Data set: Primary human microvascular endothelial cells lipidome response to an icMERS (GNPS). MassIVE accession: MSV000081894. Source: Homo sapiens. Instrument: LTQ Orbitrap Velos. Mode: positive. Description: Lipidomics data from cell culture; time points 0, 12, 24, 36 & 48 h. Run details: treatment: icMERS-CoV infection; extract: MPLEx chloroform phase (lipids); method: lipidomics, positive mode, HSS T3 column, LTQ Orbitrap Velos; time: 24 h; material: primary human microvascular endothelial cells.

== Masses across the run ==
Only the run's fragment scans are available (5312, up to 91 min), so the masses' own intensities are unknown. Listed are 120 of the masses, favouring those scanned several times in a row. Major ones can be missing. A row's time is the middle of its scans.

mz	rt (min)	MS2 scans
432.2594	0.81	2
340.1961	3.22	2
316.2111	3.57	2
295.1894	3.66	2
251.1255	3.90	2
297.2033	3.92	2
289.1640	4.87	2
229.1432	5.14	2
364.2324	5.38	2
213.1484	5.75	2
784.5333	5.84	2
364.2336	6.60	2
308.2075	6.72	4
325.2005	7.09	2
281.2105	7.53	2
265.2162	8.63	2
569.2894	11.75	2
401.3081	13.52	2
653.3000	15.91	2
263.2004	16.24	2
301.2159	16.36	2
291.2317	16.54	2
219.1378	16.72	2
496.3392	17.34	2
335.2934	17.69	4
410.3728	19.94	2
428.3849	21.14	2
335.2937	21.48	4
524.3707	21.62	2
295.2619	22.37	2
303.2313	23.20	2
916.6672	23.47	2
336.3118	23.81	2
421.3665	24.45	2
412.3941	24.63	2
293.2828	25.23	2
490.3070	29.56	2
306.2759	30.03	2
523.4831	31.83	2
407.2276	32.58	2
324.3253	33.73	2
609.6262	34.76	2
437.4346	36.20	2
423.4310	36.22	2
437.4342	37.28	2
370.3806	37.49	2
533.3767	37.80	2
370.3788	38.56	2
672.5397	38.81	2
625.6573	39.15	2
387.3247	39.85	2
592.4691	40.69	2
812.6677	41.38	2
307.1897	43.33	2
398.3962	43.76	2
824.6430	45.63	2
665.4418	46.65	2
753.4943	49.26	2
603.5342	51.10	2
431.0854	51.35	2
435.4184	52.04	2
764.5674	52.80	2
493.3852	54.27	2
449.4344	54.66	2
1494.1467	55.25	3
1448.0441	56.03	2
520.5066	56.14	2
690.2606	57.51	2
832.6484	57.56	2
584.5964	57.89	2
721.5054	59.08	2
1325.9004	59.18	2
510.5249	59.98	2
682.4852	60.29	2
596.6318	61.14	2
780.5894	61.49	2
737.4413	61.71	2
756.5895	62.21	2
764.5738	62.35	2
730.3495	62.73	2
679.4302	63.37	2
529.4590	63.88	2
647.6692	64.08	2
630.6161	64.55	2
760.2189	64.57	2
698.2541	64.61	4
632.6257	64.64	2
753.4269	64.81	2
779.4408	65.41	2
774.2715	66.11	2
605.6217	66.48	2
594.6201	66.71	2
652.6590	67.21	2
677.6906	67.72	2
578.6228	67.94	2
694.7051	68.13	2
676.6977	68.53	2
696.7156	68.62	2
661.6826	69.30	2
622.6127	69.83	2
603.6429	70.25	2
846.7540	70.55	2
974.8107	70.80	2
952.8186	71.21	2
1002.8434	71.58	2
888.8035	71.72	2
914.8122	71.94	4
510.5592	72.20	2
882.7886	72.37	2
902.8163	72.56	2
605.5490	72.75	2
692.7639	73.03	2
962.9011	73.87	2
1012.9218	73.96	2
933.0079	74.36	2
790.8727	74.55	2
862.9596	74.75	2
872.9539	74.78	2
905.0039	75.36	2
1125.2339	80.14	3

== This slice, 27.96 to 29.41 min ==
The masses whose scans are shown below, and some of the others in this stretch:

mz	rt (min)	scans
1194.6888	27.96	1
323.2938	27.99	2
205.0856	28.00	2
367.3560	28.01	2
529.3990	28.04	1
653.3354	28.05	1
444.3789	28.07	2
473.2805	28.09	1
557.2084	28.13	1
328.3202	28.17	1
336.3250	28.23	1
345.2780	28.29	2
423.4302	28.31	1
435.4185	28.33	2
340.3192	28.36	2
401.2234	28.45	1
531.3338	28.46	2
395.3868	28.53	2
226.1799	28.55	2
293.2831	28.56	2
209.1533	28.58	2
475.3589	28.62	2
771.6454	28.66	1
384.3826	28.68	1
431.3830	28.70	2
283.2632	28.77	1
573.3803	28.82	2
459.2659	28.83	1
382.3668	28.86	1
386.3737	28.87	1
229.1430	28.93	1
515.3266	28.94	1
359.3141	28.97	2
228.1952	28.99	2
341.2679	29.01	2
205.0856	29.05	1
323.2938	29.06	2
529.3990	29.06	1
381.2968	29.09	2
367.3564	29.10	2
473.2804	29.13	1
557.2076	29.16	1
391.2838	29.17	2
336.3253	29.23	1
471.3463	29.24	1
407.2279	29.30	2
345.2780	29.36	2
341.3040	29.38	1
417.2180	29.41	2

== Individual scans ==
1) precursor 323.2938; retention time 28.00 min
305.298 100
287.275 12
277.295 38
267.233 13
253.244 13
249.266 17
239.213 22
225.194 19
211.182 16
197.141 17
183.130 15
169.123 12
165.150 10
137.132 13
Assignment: Best ion formula, uncertain: C21H39O2+. A better scan would help confirm this. Much of the strong signal is not assigned to this ion.

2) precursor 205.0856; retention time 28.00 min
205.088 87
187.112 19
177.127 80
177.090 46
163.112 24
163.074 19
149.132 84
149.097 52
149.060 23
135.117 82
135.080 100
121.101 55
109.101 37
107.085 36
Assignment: Composition C12H13O3+; not identified further.

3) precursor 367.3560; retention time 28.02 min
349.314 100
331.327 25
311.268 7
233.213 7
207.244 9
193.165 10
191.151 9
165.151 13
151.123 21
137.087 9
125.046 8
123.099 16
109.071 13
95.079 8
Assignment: Best ion formula, uncertain: C24H47O2+. A better scan would help confirm this. Much of the strong signal is not assigned to this ion.

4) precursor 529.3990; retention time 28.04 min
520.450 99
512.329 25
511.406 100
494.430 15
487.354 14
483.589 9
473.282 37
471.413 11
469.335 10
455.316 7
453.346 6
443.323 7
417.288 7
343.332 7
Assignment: Best ion formula, uncertain: C32H53N2O4+. Much of the strong signal is not assigned to this ion.

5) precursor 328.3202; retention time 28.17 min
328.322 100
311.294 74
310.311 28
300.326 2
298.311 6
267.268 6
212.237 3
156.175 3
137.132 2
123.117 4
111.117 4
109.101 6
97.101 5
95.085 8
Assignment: [M+H]+ of C20H41NO2; probably NAE 18:0, CCCCCCCCCCCCCCCCCC(=O)NCCO or a near isomer. Confidence 0.70. Class: Organonitrogen compounds.
Peaks: m/z 95.085 C7H11+ | m/z 97.101 C7H13+ | m/z 109.101 C8H13+ | m/z 111.117 C8H15+ | m/z 123.117 C9H15+ | m/z 156.175 C10H22N+ | m/z 212.237 C14H30N+ | m/z 267.268 C18H35O+ (loss of C2H7NO) | m/z 298.311 C19H40NO+ (loss of CH2O) | m/z 310.311 C20H40NO+ (loss of H2O) | m/z 311.294 C20H39O2+ (loss of NH3) | m/z 328.322 C20H42NO2+ (precursor)

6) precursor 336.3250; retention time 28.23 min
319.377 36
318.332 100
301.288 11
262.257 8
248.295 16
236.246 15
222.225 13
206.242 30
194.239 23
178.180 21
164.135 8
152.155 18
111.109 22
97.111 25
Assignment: Best ion formula, uncertain: C22H42NO+. A better scan would help confirm this. Much of the strong signal is not assigned to this ion.

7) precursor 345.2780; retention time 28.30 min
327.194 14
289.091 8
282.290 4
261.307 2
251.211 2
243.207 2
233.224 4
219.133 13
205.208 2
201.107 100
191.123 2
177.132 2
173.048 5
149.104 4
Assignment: Composition C23H37O2+; not identified further. A better scan would help confirm this. Much of the strong signal is not assigned to this ion.

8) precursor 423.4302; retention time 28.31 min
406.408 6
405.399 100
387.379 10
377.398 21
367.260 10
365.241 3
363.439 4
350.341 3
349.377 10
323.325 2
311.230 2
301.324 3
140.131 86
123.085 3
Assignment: Best ion formula, uncertain: C27H55N2O+.

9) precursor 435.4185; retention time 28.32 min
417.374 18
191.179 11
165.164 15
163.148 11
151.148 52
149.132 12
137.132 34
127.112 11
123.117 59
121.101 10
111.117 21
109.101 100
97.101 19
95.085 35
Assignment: Ion C29H55O2+, likely [M+H]+ of C29H54O2; structure open. A better scan would help confirm this. Confidence 0.71.
Peaks: m/z 95.085 C7H11+ | m/z 97.101 C7H13+ | m/z 109.101 C8H13+ | m/z 111.117 C8H15+ | m/z 121.101 C9H13+ | m/z 123.117 C9H15+ | m/z 127.112 C8H15O+ | m/z 137.132 C10H17+ | m/z 149.132 C11H17+ | m/z 151.148 C11H19+ | m/z 163.148 C12H19+ | m/z 165.164 C12H21+ | m/z 191.179 C14H23+

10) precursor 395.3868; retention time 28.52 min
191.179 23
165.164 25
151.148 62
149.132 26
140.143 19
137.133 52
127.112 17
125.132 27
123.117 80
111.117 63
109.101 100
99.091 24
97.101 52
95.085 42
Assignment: Ion C26H51O2+, likely [M+H]+ of C26H50O2; structure open. Confidence 0.80.
Peaks: m/z 95.085 C7H11+ | m/z 97.101 C7H13+ | m/z 109.101 C8H13+ | m/z 111.117 C8H15+ | m/z 123.117 C9H15+ | m/z 125.132 C9H17+ | m/z 127.112 C8H15O+ | m/z 137.133 C10H17+ | m/z 149.132 C11H17+ | m/z 151.148 C11H19+ | m/z 165.164 C12H21+ | m/z 191.179 C14H23+

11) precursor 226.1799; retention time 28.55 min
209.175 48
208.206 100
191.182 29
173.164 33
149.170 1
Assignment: Best ion formula, uncertain: C13H24NO2+. Another ion of the same compound would help confirm this. Much of the strong signal is not assigned to this ion.

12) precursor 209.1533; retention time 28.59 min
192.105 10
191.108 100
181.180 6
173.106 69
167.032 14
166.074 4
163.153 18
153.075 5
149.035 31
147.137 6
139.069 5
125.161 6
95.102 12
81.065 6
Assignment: Best ion formula, uncertain: C13H21O2+. Much of the strong signal is not assigned to this ion.

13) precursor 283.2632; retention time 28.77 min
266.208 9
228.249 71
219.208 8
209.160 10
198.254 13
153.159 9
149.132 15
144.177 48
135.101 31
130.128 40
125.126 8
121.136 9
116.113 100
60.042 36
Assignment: Best ion formula, uncertain: C18H35O2+. A better scan would help confirm this. Much of the strong signal is not assigned to this ion.

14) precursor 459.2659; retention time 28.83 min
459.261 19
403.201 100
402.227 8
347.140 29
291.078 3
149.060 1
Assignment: Best ion formula, uncertain: C27H40O4P+. Confidence 0.54.
Peaks: m/z 347.140 C19H24O4P+ | m/z 403.201 C23H32O4P+ (loss of C4H8) | m/z 459.261 C27H40O4P+ (precursor)

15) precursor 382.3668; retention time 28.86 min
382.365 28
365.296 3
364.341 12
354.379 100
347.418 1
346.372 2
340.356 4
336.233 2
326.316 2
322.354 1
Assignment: Composition C24H48NO2+; not identified further. A better scan would help confirm this. Much of the strong signal is not assigned to this ion.

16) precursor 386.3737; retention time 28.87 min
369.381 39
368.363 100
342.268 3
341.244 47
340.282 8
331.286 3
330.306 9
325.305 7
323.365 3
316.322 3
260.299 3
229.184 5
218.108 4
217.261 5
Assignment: Best ion formula, uncertain: C22H48N3O2+. Confidence 0.59.
Peaks: m/z 368.363 C22H46N3O+ (loss of H2O)

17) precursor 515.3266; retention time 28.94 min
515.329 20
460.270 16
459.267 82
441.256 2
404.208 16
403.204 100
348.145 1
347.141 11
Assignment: Ion C31H48O4P+, likely [M+H]+ of C31H47O4P; structure open. Confidence 0.84.
Peaks: m/z 347.141 C19H24O4P+ | m/z 403.204 C23H32O4P+ | m/z 459.267 C27H40O4P+ (loss of C4H8) | m/z 515.329 C31H48O4P+ (precursor)

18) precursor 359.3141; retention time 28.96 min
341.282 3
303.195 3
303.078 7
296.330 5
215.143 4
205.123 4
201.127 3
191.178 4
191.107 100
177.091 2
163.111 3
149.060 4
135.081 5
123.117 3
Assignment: Best ion formula, uncertain: C21H43O4+. A better scan would help confirm this.

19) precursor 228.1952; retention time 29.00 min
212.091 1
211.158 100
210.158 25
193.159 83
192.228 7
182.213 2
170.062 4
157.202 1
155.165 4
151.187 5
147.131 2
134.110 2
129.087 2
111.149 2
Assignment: Composition C13H26NO2+; not identified further. A better scan would help confirm this.

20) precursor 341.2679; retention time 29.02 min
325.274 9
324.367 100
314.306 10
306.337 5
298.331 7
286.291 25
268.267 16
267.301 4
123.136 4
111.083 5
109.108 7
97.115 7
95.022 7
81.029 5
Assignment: Composition C20H37O4+; not identified further. A better scan would help confirm this. Much of the strong signal is not assigned to this ion.

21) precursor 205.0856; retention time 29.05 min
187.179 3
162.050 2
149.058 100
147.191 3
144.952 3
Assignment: Best ion formula, uncertain: C12H13O3+. A better scan would help confirm this.

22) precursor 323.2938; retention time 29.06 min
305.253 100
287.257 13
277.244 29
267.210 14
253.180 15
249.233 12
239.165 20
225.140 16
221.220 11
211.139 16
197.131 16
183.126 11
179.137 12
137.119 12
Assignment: Composition C21H39O2+; not identified further. A better scan would help confirm this. Much of the strong signal is not assigned to this ion.

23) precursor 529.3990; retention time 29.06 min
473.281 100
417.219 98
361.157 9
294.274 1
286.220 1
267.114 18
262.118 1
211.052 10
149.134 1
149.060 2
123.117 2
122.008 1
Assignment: Best ion formula, uncertain: C32H53N2O4+. Another ion of the same compound would help confirm this. Much of the strong signal is not assigned to this ion.

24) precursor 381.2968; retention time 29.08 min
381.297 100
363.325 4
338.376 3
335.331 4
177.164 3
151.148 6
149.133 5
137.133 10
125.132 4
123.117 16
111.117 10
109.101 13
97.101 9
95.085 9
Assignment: Best ion formula, uncertain: C21H42NaO4+. Confidence 0.78.
Peaks: m/z 95.085 C7H11+ | m/z 97.101 C7H13+ | m/z 109.101 C8H13+ | m/z 111.117 C8H15+ | m/z 123.117 C9H15+ | m/z 125.132 C9H17+ | m/z 137.133 C10H17+ | m/z 149.133 C11H17+ | m/z 151.148 C11H19+ | m/z 177.164 C13H21+ | m/z 381.297 C21H42NaO4+ (precursor)

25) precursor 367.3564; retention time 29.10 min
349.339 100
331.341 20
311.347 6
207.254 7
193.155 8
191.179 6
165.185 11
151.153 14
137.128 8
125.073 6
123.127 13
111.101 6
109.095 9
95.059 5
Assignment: Best ion formula, uncertain: C24H47O2+. Much of the strong signal is not assigned to this ion.

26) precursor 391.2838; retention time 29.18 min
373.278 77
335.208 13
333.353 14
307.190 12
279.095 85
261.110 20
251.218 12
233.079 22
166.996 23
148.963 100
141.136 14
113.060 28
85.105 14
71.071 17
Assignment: Best ion formula, uncertain: C24H39O4+. Much of the strong signal is not assigned to this ion.

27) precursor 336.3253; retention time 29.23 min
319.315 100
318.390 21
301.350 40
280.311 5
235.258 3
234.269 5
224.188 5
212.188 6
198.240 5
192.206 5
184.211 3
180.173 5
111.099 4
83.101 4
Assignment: Best ion formula, uncertain: C22H42NO+. A better scan would help confirm this. Much of the strong signal is not assigned to this ion.

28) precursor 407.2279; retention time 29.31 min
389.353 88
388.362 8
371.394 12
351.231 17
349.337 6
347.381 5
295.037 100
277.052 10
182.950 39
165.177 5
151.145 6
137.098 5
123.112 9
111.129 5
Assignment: Best ion formula, uncertain: C20H39O4S2+. A better scan would help confirm this. Much of the strong signal is not assigned to this ion.

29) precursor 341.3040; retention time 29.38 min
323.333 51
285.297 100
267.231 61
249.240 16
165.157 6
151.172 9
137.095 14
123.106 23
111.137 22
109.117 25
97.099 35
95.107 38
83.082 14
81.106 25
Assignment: Best ion formula, uncertain: C21H41O3+. Much of the strong signal is not assigned to this ion.

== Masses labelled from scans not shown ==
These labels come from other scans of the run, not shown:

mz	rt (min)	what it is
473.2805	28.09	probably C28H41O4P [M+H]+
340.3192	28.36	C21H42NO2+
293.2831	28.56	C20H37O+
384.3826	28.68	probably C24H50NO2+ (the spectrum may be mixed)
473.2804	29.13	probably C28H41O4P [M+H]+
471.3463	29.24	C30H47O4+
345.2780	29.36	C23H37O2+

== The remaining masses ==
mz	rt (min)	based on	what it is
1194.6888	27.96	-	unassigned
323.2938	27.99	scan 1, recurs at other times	tentatively C21H39O2+ (the spectrum may be mixed) (perhaps background, or a peak's tail)
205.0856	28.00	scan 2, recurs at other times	probably C12H13O3+ (perhaps background, or a peak's tail)
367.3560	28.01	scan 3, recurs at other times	tentatively C24H47O2+ (the spectrum may be mixed) (perhaps background, or a peak's tail)
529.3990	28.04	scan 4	tentatively C32H53N2O4+ (the spectrum may be mixed)
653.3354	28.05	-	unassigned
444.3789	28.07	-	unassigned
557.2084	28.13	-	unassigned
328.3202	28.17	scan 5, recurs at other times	likely NAE 18:0 or an isomer, C20H41NO2 [M+H]+ (perhaps background, or a peak's tail)
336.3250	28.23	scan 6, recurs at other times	tentatively C22H42NO+ (the spectrum may be mixed) (perhaps background, or a peak's tail)
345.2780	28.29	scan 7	probably C23H37O2+ (the spectrum may be mixed)
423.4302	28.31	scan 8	tentatively C27H55N2O+
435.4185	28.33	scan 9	probably C29H54O2 [M+H]+
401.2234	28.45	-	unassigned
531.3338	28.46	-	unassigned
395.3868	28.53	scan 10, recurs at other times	probably C26H50O2 [M+H]+ (perhaps background, or a peak's tail)
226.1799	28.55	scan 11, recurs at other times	tentatively C13H24NO2+ (the spectrum may be mixed) (perhaps background, or a peak's tail)
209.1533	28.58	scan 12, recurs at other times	tentatively C13H21O2+ (the spectrum may be mixed) (perhaps background, or a peak's tail)
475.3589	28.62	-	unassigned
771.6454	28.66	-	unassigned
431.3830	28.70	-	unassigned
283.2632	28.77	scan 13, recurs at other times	tentatively C18H35O2+ (the spectrum may be mixed) (perhaps background, or a peak's tail)
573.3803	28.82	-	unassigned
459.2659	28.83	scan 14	tentatively C27H40O4P+
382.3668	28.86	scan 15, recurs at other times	probably C24H48NO2+ (the spectrum may be mixed) (perhaps background, or a peak's tail)
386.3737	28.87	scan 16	tentatively C22H48N3O2+
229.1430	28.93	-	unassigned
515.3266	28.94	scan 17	probably C31H47O4P [M+H]+
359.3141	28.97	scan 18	tentatively C21H43O4+
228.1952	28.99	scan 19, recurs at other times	probably C13H26NO2+ (perhaps background, or a peak's tail)
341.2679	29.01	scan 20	probably C20H37O4+ (the spectrum may be mixed)
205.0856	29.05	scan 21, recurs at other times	tentatively C12H13O3+ (perhaps background, or a peak's tail)
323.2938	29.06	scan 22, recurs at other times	probably C21H39O2+ (the spectrum may be mixed) (perhaps background, or a peak's tail)
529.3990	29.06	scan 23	tentatively C32H53N2O4+ (the spectrum may be mixed)
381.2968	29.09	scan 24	tentatively C21H42NaO4+
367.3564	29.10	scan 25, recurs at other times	tentatively C24H47O2+ (the spectrum may be mixed) (perhaps background, or a peak's tail)
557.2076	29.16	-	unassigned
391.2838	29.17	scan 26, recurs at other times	tentatively C24H39O4+ (the spectrum may be mixed) (perhaps background, or a peak's tail)
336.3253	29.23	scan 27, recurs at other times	tentatively C22H42NO+ (the spectrum may be mixed) (perhaps background, or a peak's tail)
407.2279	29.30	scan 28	tentatively C20H39O4S2+ (the spectrum may be mixed)
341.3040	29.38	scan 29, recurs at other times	tentatively C21H41O3+ (the spectrum may be mixed) (perhaps background, or a peak's tail)
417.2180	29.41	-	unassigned